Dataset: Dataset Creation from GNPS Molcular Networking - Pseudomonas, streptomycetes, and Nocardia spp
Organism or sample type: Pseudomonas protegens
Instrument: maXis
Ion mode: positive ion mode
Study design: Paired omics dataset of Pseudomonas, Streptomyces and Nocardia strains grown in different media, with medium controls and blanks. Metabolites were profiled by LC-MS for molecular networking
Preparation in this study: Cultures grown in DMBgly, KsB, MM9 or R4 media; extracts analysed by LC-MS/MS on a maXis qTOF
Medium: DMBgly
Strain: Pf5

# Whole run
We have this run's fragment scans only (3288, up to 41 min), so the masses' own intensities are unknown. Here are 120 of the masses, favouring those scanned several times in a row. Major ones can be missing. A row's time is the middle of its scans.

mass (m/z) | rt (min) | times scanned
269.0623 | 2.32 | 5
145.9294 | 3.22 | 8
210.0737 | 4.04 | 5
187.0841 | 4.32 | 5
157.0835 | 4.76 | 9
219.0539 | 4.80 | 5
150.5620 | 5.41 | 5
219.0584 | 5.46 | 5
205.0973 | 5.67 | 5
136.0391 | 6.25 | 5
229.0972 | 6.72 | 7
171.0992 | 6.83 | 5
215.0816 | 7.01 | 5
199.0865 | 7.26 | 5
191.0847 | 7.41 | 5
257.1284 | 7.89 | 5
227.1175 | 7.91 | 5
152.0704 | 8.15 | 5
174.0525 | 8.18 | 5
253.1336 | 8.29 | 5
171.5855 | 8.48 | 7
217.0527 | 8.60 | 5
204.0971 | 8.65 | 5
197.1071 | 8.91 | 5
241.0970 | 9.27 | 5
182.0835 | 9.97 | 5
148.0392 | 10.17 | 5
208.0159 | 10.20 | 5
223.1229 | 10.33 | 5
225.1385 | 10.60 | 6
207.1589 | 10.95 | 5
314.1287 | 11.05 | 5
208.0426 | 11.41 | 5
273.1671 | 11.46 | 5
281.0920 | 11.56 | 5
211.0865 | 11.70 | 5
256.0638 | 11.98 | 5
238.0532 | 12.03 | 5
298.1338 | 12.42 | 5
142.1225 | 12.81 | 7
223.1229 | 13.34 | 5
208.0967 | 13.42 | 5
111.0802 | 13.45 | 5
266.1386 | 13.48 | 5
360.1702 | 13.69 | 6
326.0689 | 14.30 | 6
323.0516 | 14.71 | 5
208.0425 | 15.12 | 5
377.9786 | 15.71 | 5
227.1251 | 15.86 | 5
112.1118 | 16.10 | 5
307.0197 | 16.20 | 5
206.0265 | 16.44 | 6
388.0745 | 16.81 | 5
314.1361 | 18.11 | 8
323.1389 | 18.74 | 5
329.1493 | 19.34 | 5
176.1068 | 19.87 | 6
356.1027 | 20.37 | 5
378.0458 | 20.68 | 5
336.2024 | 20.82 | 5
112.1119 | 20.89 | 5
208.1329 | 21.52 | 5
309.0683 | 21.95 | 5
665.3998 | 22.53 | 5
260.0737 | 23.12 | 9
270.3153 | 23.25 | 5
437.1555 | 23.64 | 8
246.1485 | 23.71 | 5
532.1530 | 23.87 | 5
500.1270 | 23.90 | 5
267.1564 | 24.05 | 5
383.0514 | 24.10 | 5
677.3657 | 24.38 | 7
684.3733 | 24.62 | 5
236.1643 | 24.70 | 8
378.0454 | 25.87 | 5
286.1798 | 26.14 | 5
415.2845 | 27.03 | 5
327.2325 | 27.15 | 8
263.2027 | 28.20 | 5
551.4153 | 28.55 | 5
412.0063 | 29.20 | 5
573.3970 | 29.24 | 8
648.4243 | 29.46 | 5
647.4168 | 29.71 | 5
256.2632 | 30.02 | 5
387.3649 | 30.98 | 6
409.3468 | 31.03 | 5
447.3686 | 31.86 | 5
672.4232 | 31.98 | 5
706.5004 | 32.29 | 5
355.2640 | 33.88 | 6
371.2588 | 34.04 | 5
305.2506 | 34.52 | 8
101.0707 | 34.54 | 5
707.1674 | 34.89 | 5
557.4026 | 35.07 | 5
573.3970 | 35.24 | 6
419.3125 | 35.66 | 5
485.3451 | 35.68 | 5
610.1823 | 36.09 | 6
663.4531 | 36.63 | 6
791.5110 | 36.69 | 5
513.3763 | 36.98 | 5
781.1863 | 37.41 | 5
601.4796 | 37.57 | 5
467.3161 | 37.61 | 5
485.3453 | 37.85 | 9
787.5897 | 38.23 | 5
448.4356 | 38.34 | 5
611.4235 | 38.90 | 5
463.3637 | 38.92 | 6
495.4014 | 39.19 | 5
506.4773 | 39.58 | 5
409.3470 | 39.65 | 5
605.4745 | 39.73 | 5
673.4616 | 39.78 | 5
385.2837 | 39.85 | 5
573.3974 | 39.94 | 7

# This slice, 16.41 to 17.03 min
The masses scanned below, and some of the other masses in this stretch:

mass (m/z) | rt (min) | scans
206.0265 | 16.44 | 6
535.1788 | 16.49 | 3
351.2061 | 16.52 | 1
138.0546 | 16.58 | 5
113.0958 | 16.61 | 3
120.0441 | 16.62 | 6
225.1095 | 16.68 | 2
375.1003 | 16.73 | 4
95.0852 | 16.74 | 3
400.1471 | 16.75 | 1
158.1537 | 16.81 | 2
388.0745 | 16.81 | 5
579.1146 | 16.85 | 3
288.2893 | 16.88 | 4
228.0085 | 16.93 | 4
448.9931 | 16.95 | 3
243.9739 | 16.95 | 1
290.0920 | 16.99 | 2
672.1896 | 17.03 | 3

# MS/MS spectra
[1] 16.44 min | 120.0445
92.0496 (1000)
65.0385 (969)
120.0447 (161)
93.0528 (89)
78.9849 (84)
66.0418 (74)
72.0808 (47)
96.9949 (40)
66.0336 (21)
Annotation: Composition C7H6NO+; not identified further. Estimated probability 0.90.
Fragment ions:
120.0447 = precursor
92.0496 = C6H6N+ (loss of CO)
65.0385 = C5H5+ (loss of C2HNO)

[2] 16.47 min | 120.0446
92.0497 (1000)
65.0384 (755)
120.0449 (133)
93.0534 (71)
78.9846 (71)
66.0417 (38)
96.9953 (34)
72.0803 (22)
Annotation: Composition C7H6NO+; not identified further. Estimated probability 0.90.
Fragment ions:
120.0449 = precursor
92.0497 = C6H6N+ (loss of CO)
65.0384 = C5H5+ (loss of C2HNO)

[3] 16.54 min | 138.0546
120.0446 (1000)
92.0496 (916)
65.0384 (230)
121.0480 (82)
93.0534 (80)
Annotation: Composition C7H8NO2+; not identified further. Estimated probability 1.00. Class: Benzene and substituted derivatives.
Fragment ions:
120.0446 = C7H6NO+ (loss of H2O)
92.0496 = C6H6N+ (loss of CH2O2)
65.0384 = C5H5+ (loss of C2H3NO2)

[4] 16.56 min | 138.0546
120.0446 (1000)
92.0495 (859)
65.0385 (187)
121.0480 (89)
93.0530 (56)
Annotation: Composition C7H8NO2+; not identified further. Estimated probability 1.00.
Fragment ions:
120.0446 = C7H6NO+ (loss of H2O)
92.0495 = C6H6N+ (loss of CH2O2)
65.0385 = C5H5+ (loss of C2H3NO2)

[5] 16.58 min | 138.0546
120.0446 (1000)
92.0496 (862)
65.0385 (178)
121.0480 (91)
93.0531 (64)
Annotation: Composition C7H8NO2+; not identified further. Estimated probability 1.00.
Fragment ions:
120.0446 = C7H6NO+ (loss of H2O)
92.0496 = C6H6N+ (loss of CH2O2)
65.0385 = C5H5+ (loss of C2H3NO2)

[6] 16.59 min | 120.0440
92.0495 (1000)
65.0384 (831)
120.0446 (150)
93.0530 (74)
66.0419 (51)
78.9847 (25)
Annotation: Composition C7H6NO+; not identified further. Estimated probability 1.00.
Fragment ions:
120.0446 = precursor
92.0495 = C6H6N+ (loss of CO)
65.0384 = C5H5+ (loss of C2HNO)

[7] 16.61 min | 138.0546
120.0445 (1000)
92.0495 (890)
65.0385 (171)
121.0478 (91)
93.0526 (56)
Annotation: Composition C7H8NO2+; not identified further. Estimated probability 1.00. Class: Benzene and substituted derivatives.
Fragment ions:
120.0445 = C7H6NO+ (loss of H2O)
92.0495 = C6H6N+ (loss of CH2O2)
65.0385 = C5H5+ (loss of C2H3NO2)

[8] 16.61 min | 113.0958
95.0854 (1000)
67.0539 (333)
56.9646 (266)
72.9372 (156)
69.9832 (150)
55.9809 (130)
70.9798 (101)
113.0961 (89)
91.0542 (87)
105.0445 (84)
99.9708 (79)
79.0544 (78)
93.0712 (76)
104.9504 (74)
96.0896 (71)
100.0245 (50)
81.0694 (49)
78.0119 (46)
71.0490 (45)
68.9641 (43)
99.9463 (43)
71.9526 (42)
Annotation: Composition C7H13O+; not identified further. Estimated probability 0.97.
Fragment ions:
113.0961 = precursor
95.0854 = C7H11+ (loss of H2O)
81.0694 = C6H9+ (loss of CH4O)
79.0544 = C6H7+
71.0490 = C4H7O+ (loss of C3H6)
67.0539 = C5H7+ (loss of C2H6O)

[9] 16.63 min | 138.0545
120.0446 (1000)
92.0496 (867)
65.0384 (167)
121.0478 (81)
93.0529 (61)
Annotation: Composition C7H8NO2+; not identified further. Estimated probability 1.00. Class: Benzene and substituted derivatives.
Fragment ions:
120.0446 = C7H6NO+ (loss of H2O)
92.0496 = C6H6N+ (loss of CH2O2)
65.0384 = C5H5+ (loss of C2H3NO2)

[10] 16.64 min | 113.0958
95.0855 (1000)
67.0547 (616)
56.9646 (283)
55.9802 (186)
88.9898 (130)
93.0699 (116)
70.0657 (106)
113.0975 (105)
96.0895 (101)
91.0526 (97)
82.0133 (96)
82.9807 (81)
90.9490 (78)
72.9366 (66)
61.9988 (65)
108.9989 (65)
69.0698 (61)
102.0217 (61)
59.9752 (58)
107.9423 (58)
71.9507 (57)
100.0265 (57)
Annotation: Losses from the precursor: H2O to 95.0855, C2H6O to 67.0547. Small ions: 95.0855 C7H11+, 70.0657 C4H8N+, 69.0698 C5H9+, 67.0547 C5H7+. Formula: undetermined. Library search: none.

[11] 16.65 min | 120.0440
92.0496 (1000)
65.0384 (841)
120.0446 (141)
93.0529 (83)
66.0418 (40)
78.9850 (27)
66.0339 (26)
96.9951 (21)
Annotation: Composition C7H6NO+; not identified further. Estimated probability 1.00.
Fragment ions:
120.0446 = precursor
92.0496 = C6H6N+ (loss of CO)
65.0384 = C5H5+ (loss of C2HNO)

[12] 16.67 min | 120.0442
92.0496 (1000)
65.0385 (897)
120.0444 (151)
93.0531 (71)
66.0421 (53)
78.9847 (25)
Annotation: Composition C7H6NO+; not identified further. Estimated probability 1.00.
Fragment ions:
120.0444 = precursor
92.0496 = C6H6N+ (loss of CO)
65.0385 = C5H5+ (loss of C2HNO)

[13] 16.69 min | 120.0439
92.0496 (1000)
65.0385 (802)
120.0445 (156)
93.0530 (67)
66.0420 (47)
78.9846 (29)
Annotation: [M+H-H2O]+ of C7H7NO2; probably 2-Aminobenzoic acid, Nc1ccccc1C(=O)O or a near isomer. Estimated probability 0.75.
Fragment ions:
120.0445 = precursor
92.0496 = C6H6N+ (loss of CO)
65.0385 = C5H5+ (loss of C2HNO)
Possible structures for C7H7NO2 [M+H-H2O]+ (probability):
2-Aminobenzoic acid, Nc1ccccc1C(=O)O, p=47%
not listed, p=53%

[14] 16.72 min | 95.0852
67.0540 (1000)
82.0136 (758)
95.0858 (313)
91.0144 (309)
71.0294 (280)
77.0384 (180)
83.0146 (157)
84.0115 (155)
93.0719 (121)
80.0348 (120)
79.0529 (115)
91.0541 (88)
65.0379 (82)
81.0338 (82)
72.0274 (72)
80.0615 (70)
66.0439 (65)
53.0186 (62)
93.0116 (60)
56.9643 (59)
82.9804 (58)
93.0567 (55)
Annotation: Composition C7H11+; not identified further. This scan alone may not settle the call. Much of the strong signal is not assigned to this ion.

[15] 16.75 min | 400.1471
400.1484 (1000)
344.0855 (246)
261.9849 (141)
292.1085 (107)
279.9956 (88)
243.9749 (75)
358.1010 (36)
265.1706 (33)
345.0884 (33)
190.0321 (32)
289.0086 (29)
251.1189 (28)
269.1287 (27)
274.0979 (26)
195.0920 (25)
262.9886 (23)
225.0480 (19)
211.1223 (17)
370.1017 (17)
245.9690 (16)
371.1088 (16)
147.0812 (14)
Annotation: Losses from the precursor: C3H6 to 358.1010, C4H8 to 344.0855. Formula: undetermined. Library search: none.

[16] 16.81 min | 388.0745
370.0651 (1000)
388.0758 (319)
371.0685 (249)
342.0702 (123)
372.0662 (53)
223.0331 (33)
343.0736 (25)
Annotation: Losses from the precursor: H2O to 370.0651, CH2O2 to 342.0702. Candidate ion formulas, none certain: C21H14N3O3S+, score 0.64. The first would be C21H13N3O3S as [M+H]+. Assuming C21H14N3O3S+: assigned ions: 370.0651 C21H12N3O2S+, 342.0702 C20H12N3OS+. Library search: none.

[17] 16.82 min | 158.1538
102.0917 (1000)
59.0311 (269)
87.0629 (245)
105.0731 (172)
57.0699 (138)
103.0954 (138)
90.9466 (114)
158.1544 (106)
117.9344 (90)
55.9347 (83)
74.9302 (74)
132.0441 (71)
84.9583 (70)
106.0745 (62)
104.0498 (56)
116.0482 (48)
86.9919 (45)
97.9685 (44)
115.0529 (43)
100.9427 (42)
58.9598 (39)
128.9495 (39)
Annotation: Composition C9H20NO+; not identified further. Estimated probability 0.92.
Fragment ions:
158.1544 = precursor
102.0917 = C5H12NO+ (loss of C4H8)
57.0699 = C4H9+ (loss of C5H11NO)

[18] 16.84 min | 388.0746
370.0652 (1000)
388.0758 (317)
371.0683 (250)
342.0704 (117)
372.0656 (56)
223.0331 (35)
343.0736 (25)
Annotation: Losses from the precursor: H2O to 370.0652, CH2O2 to 342.0704. Candidate ion formulas, none certain: C17H17ClF2NO5+, score 0.19. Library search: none.

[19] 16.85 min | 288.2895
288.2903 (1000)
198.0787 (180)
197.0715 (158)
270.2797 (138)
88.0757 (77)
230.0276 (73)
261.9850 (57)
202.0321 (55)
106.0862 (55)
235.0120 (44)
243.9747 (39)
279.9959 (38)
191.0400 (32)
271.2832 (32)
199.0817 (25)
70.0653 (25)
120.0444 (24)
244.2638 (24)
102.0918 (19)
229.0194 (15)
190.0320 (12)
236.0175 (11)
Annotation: Composition C17H38NO2+; not identified further.

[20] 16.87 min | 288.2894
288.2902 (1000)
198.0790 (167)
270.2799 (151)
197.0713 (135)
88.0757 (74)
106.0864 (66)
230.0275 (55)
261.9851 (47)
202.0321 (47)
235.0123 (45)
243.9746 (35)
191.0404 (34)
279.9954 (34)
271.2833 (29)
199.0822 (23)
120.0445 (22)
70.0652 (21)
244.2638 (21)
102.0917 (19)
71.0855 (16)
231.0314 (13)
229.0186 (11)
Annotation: Composition C17H38NO2+; not identified further.

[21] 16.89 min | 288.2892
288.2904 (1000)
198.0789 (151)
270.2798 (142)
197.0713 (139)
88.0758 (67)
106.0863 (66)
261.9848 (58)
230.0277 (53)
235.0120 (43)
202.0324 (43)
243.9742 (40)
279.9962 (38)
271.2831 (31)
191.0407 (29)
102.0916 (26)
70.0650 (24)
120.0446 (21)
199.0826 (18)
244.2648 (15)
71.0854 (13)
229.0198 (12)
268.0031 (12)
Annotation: Composition C17H38NO2+; not identified further.

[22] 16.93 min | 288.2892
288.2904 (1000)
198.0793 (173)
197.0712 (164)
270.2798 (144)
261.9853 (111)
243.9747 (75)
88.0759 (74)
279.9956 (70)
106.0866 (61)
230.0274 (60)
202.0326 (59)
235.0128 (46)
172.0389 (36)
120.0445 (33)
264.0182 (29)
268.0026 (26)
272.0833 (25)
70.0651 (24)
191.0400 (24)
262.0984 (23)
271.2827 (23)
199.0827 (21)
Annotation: Composition C17H38NO2+; not identified further.

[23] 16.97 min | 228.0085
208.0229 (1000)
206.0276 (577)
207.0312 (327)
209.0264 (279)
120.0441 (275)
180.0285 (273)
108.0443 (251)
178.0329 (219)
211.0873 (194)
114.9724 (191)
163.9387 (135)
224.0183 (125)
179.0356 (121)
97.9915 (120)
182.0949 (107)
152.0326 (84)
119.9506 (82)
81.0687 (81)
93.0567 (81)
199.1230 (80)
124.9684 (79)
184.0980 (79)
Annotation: Small ions: 108.0443 C6H6NO+. Formula: undetermined. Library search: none.

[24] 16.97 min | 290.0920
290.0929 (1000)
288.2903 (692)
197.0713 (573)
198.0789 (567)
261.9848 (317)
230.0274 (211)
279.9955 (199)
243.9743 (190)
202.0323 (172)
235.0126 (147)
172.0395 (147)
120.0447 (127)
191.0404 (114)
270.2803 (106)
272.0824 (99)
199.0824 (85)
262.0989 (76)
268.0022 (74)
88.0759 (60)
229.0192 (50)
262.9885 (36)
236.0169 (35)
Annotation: Composition C17H12N3O2+; not identified further. This scan alone may not settle the call.

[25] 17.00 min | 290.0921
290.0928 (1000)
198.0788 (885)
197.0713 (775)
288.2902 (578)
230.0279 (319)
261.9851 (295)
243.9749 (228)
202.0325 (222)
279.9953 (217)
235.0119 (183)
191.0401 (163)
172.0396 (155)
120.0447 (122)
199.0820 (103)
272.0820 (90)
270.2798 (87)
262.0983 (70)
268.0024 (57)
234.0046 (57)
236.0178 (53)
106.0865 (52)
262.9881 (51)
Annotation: Composition C17H12N3O2+; not identified further. This scan alone may not settle the call.

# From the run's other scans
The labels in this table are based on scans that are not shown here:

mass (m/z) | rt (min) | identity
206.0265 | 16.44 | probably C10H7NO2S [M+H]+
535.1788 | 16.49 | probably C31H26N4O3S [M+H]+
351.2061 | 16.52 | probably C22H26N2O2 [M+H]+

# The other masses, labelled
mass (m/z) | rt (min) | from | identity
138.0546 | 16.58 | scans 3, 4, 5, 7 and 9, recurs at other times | C7H8NO2+ (perhaps background, or a peak's tail)
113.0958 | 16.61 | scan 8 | C7H13O+
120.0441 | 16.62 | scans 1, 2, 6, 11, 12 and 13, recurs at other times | likely 2-Aminobenzoic acid or an isomer, C7H7NO2 [M+H-H2O]+ (perhaps background, or a peak's tail)
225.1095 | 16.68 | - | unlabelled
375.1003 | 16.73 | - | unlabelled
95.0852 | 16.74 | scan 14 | probably C7H11+ (the spectrum may be mixed)
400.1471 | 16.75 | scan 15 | unlabelled
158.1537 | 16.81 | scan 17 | C9H20NO+
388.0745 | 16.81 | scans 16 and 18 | unlabelled
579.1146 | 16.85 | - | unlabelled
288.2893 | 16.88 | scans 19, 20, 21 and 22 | probably C17H38NO2+
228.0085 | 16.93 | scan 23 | unlabelled
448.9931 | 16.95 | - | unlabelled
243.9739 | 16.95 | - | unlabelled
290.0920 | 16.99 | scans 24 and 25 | probably C17H12N3O2+
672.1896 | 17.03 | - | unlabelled